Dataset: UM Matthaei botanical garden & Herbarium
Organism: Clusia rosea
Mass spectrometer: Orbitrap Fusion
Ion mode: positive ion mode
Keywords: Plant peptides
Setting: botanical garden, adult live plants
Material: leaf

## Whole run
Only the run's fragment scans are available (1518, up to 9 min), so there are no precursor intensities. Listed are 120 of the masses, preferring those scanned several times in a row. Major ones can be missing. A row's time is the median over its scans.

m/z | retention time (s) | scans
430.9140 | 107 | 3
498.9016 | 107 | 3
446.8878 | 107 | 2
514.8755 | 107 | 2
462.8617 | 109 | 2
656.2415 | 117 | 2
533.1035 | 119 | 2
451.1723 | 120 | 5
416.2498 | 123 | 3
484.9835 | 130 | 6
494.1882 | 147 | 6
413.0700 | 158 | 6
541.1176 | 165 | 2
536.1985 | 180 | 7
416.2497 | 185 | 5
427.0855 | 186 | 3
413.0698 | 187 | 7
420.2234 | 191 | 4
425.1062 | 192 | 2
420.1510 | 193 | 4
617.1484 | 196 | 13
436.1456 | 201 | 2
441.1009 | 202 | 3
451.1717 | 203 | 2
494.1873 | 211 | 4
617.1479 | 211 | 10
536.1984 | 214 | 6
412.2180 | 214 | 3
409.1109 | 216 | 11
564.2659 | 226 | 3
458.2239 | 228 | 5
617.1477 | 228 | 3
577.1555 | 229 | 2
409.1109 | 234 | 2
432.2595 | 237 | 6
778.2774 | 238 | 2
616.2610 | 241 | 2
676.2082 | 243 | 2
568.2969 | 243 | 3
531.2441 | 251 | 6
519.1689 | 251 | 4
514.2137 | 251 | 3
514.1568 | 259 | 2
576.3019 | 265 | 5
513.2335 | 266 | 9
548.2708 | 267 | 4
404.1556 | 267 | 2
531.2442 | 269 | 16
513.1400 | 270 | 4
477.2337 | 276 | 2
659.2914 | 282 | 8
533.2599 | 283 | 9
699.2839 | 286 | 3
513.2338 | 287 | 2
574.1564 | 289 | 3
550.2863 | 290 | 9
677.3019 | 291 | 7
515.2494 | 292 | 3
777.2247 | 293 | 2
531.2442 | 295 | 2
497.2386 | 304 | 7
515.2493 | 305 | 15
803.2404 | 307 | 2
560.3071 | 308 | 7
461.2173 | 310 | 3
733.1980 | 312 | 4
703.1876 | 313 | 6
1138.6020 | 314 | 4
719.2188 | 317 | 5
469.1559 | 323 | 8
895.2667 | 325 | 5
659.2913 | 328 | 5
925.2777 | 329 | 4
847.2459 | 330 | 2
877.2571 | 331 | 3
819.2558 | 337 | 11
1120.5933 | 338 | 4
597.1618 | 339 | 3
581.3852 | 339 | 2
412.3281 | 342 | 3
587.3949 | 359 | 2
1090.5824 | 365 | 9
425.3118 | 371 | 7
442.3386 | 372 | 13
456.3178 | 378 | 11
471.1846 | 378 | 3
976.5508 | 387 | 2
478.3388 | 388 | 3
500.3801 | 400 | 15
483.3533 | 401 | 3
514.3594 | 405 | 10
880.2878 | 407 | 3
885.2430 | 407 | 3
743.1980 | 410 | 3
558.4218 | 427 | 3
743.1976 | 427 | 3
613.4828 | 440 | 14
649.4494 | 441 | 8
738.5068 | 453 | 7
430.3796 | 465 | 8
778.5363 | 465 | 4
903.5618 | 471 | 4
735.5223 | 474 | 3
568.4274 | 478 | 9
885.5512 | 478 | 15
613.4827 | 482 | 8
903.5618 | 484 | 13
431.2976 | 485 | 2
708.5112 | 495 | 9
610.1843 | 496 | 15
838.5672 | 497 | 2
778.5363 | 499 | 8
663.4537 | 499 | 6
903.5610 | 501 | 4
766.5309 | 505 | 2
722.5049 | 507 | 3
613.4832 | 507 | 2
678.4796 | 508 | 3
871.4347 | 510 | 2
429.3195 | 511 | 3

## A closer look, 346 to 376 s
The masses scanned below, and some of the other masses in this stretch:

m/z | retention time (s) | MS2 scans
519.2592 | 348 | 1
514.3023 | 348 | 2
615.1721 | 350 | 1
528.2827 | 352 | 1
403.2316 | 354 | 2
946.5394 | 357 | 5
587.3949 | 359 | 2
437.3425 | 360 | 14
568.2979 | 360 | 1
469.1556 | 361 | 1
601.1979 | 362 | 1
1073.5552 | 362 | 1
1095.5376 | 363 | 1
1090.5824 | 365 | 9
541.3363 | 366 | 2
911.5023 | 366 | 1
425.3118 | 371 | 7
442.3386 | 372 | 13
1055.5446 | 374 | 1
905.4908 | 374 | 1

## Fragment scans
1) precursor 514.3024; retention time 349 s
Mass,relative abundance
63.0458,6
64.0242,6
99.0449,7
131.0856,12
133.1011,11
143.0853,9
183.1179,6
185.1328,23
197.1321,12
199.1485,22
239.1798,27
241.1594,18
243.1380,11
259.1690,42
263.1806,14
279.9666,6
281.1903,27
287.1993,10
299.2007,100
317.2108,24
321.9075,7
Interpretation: C26H44NO9+; most likely C26H40O9 as [M+NH4]+. No structure assigned.
Annotated peaks:
- 99.0449 C5H7O2+
- 131.0856 C10H11+
- 133.1011 C10H13+
- 143.0853 C11H11+
- 183.1179 C14H15+
- 185.1328 C14H17+
- 197.1321 C15H17+
- 199.1485 C15H19+
- 239.1798 C18H23+
- 241.1594 C17H21O+
- 243.1380 C16H19O2+
- 259.1690 C17H23O2+
- 263.1806 C20H23+
- 281.1903 C20H25O+
- 317.2108 C20H29O3+ (loss of C6H15NO6)

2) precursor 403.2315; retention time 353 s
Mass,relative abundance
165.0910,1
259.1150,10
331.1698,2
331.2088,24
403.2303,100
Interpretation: Ranked ion formulas (unconfirmed): C24H35O3S+, score 0.12. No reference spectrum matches.

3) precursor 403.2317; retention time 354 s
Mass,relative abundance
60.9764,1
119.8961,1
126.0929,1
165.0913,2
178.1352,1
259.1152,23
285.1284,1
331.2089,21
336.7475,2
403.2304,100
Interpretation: Low-mass fragments fit 165.0913 C10H13O2+. Ranked ion formulas (unconfirmed): C24H35O3S+, score 0.10. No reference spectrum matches.

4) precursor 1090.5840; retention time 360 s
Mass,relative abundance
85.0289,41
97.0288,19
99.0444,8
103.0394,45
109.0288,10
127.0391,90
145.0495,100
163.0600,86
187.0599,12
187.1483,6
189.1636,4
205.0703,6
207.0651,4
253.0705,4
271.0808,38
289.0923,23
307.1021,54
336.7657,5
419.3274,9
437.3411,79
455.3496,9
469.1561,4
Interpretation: C53H88NO22+; most likely C53H84O22 as [M+NH4]+. No structure assigned. Class: Prenol lipids.
Annotated peaks:
- 85.0289 C4H5O2+
- 97.0288 C5H5O2+
- 99.0444 C5H7O2+
- 103.0394 C4H7O3+
- 109.0288 C6H5O2+
- 145.0495 C6H9O4+
- 163.0600 C6H11O5+
- 187.0599 C8H11O5+
- 187.1483 C14H19+
- 205.0703 C8H13O6+
- 207.0651 C11H11O4+
- 253.0705 C12H13O6+
- 271.0808 C12H15O7+
- 289.0923 C12H17O8+
- 307.1021 C12H19O9+
- 437.3411 C30H45O2+
- 469.1561 C18H29O14+

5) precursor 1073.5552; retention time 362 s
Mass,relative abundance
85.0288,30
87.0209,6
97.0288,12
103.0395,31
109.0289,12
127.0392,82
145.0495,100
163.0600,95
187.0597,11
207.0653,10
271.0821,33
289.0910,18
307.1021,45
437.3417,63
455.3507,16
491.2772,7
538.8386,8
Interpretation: Comes out with scan 4, and the two masses fit one molecule, C53H84O22, as [M+NH4]+ there and [M+H]+ here. That would make the ion C53H85O22+.
Annotated peaks:
- 85.0288 C4H5O2+
- 97.0288 C5H5O2+
- 103.0395 C4H7O3+
- 109.0289 C6H5O2+
- 145.0495 C6H9O4+
- 163.0600 C6H11O5+
- 187.0597 C8H11O5+
- 207.0653 C11H11O4+
- 271.0821 C12H15O7+
- 289.0910 C12H17O8+
- 307.1021 C12H19O9+
- 437.3417 C30H45O2+
- 455.3507 C30H47O3+

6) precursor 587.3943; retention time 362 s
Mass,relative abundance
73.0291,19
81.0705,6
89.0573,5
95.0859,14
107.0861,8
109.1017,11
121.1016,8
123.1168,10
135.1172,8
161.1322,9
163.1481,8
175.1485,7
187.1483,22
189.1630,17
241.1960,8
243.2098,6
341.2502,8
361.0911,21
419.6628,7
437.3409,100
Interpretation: The ion is C35H55O7+.
Annotated peaks:
- 73.0291 C3H5O2+
- 81.0705 C6H9+
- 95.0859 C7H11+
- 107.0861 C8H11+
- 109.1017 C8H13+
- 121.1016 C9H13+
- 123.1168 C9H15+
- 135.1172 C10H15+
- 161.1322 C12H17+
- 163.1481 C12H19+
- 175.1485 C13H19+
- 187.1483 C14H19+
- 189.1630 C14H21+
- 241.1960 C18H25+
- 437.3409 C30H45O2+ (loss of C5H10O5)

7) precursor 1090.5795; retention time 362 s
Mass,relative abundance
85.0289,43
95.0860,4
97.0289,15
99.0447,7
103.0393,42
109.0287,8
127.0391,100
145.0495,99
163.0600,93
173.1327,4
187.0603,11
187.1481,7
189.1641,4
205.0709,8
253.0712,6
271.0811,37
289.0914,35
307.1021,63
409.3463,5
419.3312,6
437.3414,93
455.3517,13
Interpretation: C53H88NO22+; most likely C53H84O22 as [M+NH4]+. No structure assigned. Class: Prenol lipids.
Annotated peaks:
- 85.0289 C4H5O2+
- 97.0289 C5H5O2+
- 99.0447 C5H7O2+
- 103.0393 C4H7O3+
- 109.0287 C6H5O2+
- 145.0495 C6H9O4+
- 163.0600 C6H11O5+
- 173.1327 C13H17+
- 187.0603 C8H11O5+
- 187.1481 C14H19+
- 189.1641 C14H21+
- 205.0709 C8H13O6+
- 253.0712 C12H13O6+
- 271.0811 C12H15O7+
- 289.0914 C12H17O8+
- 307.1021 C12H19O9+
- 409.3463 C29H45O+
- 419.3312 C30H43O+
- 437.3414 C30H45O2+
- 455.3517 C30H47O3+

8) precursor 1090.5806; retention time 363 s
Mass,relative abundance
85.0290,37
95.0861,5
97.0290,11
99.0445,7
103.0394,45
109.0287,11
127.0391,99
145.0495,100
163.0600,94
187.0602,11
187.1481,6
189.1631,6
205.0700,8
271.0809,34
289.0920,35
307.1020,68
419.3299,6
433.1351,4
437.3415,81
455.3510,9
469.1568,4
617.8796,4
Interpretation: C53H88NO22+; most likely C53H84O22 as [M+NH4]+. No structure assigned. Class: Prenol lipids.
Annotated peaks:
- 85.0290 C4H5O2+
- 95.0861 C7H11+
- 97.0290 C5H5O2+
- 99.0445 C5H7O2+
- 103.0394 C4H7O3+
- 109.0287 C6H5O2+
- 145.0495 C6H9O4+
- 163.0600 C6H11O5+
- 187.0602 C8H11O5+
- 187.1481 C14H19+
- 189.1631 C14H21+
- 205.0700 C8H13O6+
- 271.0809 C12H15O7+
- 289.0920 C12H17O8+
- 307.1020 C12H19O9+
- 419.3299 C30H43O+
- 437.3415 C30H45O2+
- 455.3510 C30H47O3+
- 469.1568 C18H29O14+

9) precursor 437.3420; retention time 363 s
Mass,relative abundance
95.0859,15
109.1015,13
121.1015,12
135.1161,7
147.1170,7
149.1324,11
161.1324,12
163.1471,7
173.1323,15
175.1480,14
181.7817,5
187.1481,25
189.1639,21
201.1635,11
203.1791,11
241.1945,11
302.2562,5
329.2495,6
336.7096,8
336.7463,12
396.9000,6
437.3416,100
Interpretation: The ion is C30H45O2+.
Annotated peaks:
- 95.0859 C7H11+
- 109.1015 C8H13+
- 121.1015 C9H13+
- 135.1161 C10H15+
- 147.1170 C11H15+
- 149.1324 C11H17+
- 161.1324 C12H17+
- 173.1323 C13H17+
- 175.1480 C13H19+
- 187.1481 C14H19+
- 189.1639 C14H21+
- 201.1635 C15H21+
- 203.1791 C15H23+
- 241.1945 C18H25+ (loss of C12H20O2)
- 437.3416 C30H45O2+ precursor

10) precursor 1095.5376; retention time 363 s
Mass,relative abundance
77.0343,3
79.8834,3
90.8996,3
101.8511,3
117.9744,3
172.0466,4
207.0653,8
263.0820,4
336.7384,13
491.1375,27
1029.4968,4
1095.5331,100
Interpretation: Appears at about the same time as scan 4, and the two masses fit one molecule, C53H84O22, as [M+NH4]+ there and [M+Na]+ here. That would make the ion C53H84NaO22+.

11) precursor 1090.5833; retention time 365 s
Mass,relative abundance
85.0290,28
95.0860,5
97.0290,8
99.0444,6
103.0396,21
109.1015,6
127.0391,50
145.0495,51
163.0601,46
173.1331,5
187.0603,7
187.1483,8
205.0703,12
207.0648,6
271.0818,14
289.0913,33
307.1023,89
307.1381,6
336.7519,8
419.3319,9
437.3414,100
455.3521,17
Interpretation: C53H88NO22+; most likely C53H84O22 as [M+NH4]+. No structure assigned. Class: Prenol lipids.
Annotated peaks:
- 85.0290 C4H5O2+
- 95.0860 C7H11+
- 97.0290 C5H5O2+
- 99.0444 C5H7O2+
- 103.0396 C4H7O3+
- 109.1015 C8H13+
- 145.0495 C6H9O4+
- 163.0601 C6H11O5+
- 173.1331 C13H17+
- 187.0603 C8H11O5+
- 187.1483 C14H19+
- 205.0703 C8H13O6+
- 207.0648 C11H11O4+
- 271.0818 C12H15O7+
- 289.0913 C12H17O8+
- 307.1023 C12H19O9+
- 307.1381 C13H23O8+
- 419.3319 C30H43O+
- 437.3414 C30H45O2+
- 455.3521 C30H47O3+

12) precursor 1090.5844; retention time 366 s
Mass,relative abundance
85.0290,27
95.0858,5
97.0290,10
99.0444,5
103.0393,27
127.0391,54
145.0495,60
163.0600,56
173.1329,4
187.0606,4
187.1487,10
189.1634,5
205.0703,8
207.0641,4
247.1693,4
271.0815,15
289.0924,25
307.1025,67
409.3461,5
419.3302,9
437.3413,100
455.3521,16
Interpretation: C53H88NO22+; most likely C53H84O22 as [M+NH4]+. No structure assigned. Class: Prenol lipids.
Annotated peaks:
- 85.0290 C4H5O2+
- 95.0858 C7H11+
- 97.0290 C5H5O2+
- 99.0444 C5H7O2+
- 103.0393 C4H7O3+
- 145.0495 C6H9O4+
- 163.0600 C6H11O5+
- 187.0606 C8H11O5+
- 187.1487 C14H19+
- 189.1634 C14H21+
- 205.0703 C8H13O6+
- 247.1693 C16H23O2+
- 271.0815 C12H15O7+
- 289.0924 C12H17O8+
- 307.1025 C12H19O9+
- 409.3461 C29H45O+
- 419.3302 C30H43O+
- 437.3413 C30H45O2+
- 455.3521 C30H47O3+

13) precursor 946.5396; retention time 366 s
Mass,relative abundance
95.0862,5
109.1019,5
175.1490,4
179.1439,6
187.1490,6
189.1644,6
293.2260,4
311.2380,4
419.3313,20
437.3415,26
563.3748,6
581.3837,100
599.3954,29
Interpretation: C47H80NO18+; most likely C47H76O18 as [M+NH4]+. No structure assigned.

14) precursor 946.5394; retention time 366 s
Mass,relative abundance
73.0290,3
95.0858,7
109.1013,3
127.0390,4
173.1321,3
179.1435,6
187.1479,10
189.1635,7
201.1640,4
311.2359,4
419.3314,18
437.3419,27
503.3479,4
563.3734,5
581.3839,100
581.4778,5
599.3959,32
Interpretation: C47H80NO18+; most likely C47H76O18 as [M+NH4]+. No structure assigned.

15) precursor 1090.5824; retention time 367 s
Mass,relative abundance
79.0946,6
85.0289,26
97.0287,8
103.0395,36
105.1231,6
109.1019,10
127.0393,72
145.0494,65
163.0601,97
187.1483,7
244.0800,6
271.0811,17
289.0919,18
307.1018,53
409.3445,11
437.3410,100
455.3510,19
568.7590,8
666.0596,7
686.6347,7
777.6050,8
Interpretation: C53H88NO22+; most likely C53H84O22 as [M+NH4]+. No structure assigned. Class: Prenol lipids.
Annotated peaks:
- 85.0289 C4H5O2+
- 97.0287 C5H5O2+
- 103.0395 C4H7O3+
- 109.1019 C8H13+
- 145.0494 C6H9O4+
- 163.0601 C6H11O5+
- 187.1483 C14H19+
- 271.0811 C12H15O7+
- 289.0919 C12H17O8+
- 307.1018 C12H19O9+
- 437.3410 C30H45O2+
- 455.3510 C30H47O3+

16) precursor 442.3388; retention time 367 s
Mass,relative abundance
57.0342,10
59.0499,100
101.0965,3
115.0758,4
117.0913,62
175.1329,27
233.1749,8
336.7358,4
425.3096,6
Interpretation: Likely PPG (7), CC(O)COC(C)COC(C)COC(C)COC(C)COC(C)COC(C)CO (C21H44O8, [M+NH4]+). Class: Organooxygen compounds.
Candidates for C21H44O8 [M+NH4]+, with the chance of each:
- PPG (7), CC(O)COC(C)COC(C)COC(C)COC(C)COC(C)COC(C)CO 0.86
- CC(O)COCC(C)OCC(C)OCC(C)OCC(C)OCC(C)OCC(C)O 0.03
- something else 0.11
Annotated peaks:
- 57.0342 C3H5O+
- 59.0499 C3H7O+
- 117.0913 C6H13O2+
- 175.1329 C9H19O3+
- 233.1749 C12H25O4+
- 425.3096 C21H45O8+ (loss of NH3)

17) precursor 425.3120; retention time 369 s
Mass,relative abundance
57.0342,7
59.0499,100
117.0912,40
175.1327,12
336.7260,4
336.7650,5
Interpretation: Appears at about the same time as scan 16, and the two masses fit one molecule, C21H44O8, as [M+NH4]+ there and [M+H]+ here. C21H44O8, seen as [M+H]+. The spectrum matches PPG (7), CC(O)COC(C)COC(C)COC(C)COC(C)COC(C)COC(C)CO (MSI level 2). Belongs to Organic oxygen compounds > Organooxygen compounds.
Annotated peaks:
- 57.0342 C3H5O+
- 59.0499 C3H7O+
- 117.0912 C6H13O2+
- 175.1327 C9H19O3+

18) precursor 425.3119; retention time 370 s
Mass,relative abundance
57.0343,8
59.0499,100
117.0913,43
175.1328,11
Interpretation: Comes out with scan 16, and together they fit one molecule, C21H44O8, as [M+NH4]+ there and [M+H]+ here. Level 2: PPG (7) | C21H44O8 | [M+H]+ | CC(O)COC(C)COC(C)COC(C)COC(C)COC(C)COC(C)CO. (Organic oxygen compounds / Organooxygen compounds).
Annotated peaks:
- 57.0343 C3H5O+
- 59.0499 C3H7O+
- 117.0913 C6H13O2+
- 175.1328 C9H19O3+

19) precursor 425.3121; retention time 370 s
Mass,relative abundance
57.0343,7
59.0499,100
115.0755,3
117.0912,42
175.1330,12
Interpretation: Appears at about the same time as scan 16, and the two masses fit one molecule, C21H44O8, as [M+NH4]+ there and [M+H]+ here. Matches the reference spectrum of PPG (7). Formula C21H44O8, ion [M+H]+, structure CC(O)COC(C)COC(C)COC(C)COC(C)COC(C)COC(C)CO. Belongs to Organic oxygen compounds > Organooxygen compounds.
Annotated peaks:
- 57.0343 C3H5O+
- 59.0499 C3H7O+
- 115.0755 C6H11O2+
- 117.0912 C6H13O2+
- 175.1330 C9H19O3+

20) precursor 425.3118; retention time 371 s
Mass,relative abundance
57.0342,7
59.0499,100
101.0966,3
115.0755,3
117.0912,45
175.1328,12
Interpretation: Appears at about the same time as scan 16, and together they fit one molecule, C21H44O8, as [M+NH4]+ there and [M+H]+ here. Putatively PPG (7) (C21H44O8, [M+H]+): CC(O)COC(C)COC(C)COC(C)COC(C)COC(C)COC(C)CO. Compound class: Organooxygen compounds.
Annotated peaks:
- 57.0342 C3H5O+
- 59.0499 C3H7O+
- 115.0755 C6H11O2+
- 117.0912 C6H13O2+
- 175.1328 C9H19O3+

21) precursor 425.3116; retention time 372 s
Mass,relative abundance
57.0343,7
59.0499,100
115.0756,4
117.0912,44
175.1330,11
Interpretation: Elutes with scan 16, and together they fit one molecule, C21H44O8, as [M+NH4]+ there and [M+H]+ here. PPG (7), C21H44O8, [M+H]+, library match (level 2). SMILES CC(O)COC(C)COC(C)COC(C)COC(C)COC(C)COC(C)CO. (Organic oxygen compounds > Organooxygen compounds).
Annotated peaks:
- 57.0343 C3H5O+
- 59.0499 C3H7O+
- 115.0756 C6H11O2+
- 117.0912 C6H13O2+
- 175.1330 C9H19O3+

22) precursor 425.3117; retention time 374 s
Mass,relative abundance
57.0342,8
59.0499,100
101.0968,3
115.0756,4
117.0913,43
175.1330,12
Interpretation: Comes out with scan 16, and together they fit one molecule, C21H44O8, as [M+NH4]+ there and [M+H]+ here. Level 2: PPG (7) | C21H44O8 | [M+H]+ | CC(O)COC(C)COC(C)COC(C)COC(C)COC(C)COC(C)CO. Compound class: Organic oxygen compounds / Organooxygen compounds.
Annotated peaks:
- 57.0342 C3H5O+
- 59.0499 C3H7O+
- 115.0756 C6H11O2+
- 117.0913 C6H13O2+
- 175.1330 C9H19O3+

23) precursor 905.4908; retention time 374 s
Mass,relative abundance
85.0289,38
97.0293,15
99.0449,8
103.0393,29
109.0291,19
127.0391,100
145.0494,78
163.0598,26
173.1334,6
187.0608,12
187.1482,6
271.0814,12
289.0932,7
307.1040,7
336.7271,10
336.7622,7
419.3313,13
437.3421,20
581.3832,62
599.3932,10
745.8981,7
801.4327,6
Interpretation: Tentative composition C48H73O16+.
Annotated peaks:
- 85.0289 C4H5O2+
- 97.0293 C5H5O2+
- 99.0449 C5H7O2+
- 103.0393 C4H7O3+
- 109.0291 C6H5O2+
- 145.0494 C6H9O4+
- 163.0598 C6H11O5+
- 173.1334 C13H17+
- 187.0608 C8H11O5+
- 187.1482 C14H19+
- 271.0814 C12H15O7+
- 419.3313 C30H43O+
- 437.3421 C30H45O2+
- 581.3832 C36H53O6+
- 599.3932 C36H55O7+

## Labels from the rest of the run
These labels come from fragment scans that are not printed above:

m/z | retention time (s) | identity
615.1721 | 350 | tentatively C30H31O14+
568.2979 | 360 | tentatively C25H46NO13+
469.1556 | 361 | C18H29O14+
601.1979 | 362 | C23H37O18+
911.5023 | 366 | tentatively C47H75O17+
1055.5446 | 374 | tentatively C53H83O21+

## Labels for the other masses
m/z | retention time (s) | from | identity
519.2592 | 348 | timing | probably [M+Na]+ of the molecule that gives 514.3023 (C26H40O9)
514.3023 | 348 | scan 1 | probably C26H40O9 [M+NH4]+
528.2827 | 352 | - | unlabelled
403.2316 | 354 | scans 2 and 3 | unlabelled
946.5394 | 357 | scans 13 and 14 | probably C47H76O18 [M+NH4]+
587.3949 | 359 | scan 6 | C35H55O7+
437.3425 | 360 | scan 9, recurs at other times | C30H45O2+ (perhaps background, or a peak's tail)
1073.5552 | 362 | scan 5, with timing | probably [M+H]+ of the molecule that gives 1090.5824 (C53H84O22)
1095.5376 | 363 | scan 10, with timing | probably [M+Na]+ of the molecule that gives 1090.5824 (C53H84O22)
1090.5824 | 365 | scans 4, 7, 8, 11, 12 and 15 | probably C53H84O22 [M+NH4]+
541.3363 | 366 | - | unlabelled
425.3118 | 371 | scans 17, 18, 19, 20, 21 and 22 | putatively PPG (7), C21H44O8 [M+H]+, usually a lab contaminant
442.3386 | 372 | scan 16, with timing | probably [M+NH4]+ of the molecule that gives 425.3118 (putatively PPG (7)), usually a lab contaminant
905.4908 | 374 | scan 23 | tentatively C48H73O16+

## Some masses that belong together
- At 348 s, 2 masses probably come from one molecule, C26H40O9: 514.3023 [M+NH4]+ and 519.2592 [M+Na]+.
- At 365 s, 3 masses probably come from one molecule, C53H84O22: 1090.5824 [M+NH4]+, 1073.5552 [M+H]+ and 1095.5376 [M+Na]+.
- At 371 s, 2 masses probably come from one molecule, putatively PPG (7) (C21H44O8), usually a lab contaminant: 425.3118 [M+H]+ and 442.3386 [M+NH4]+.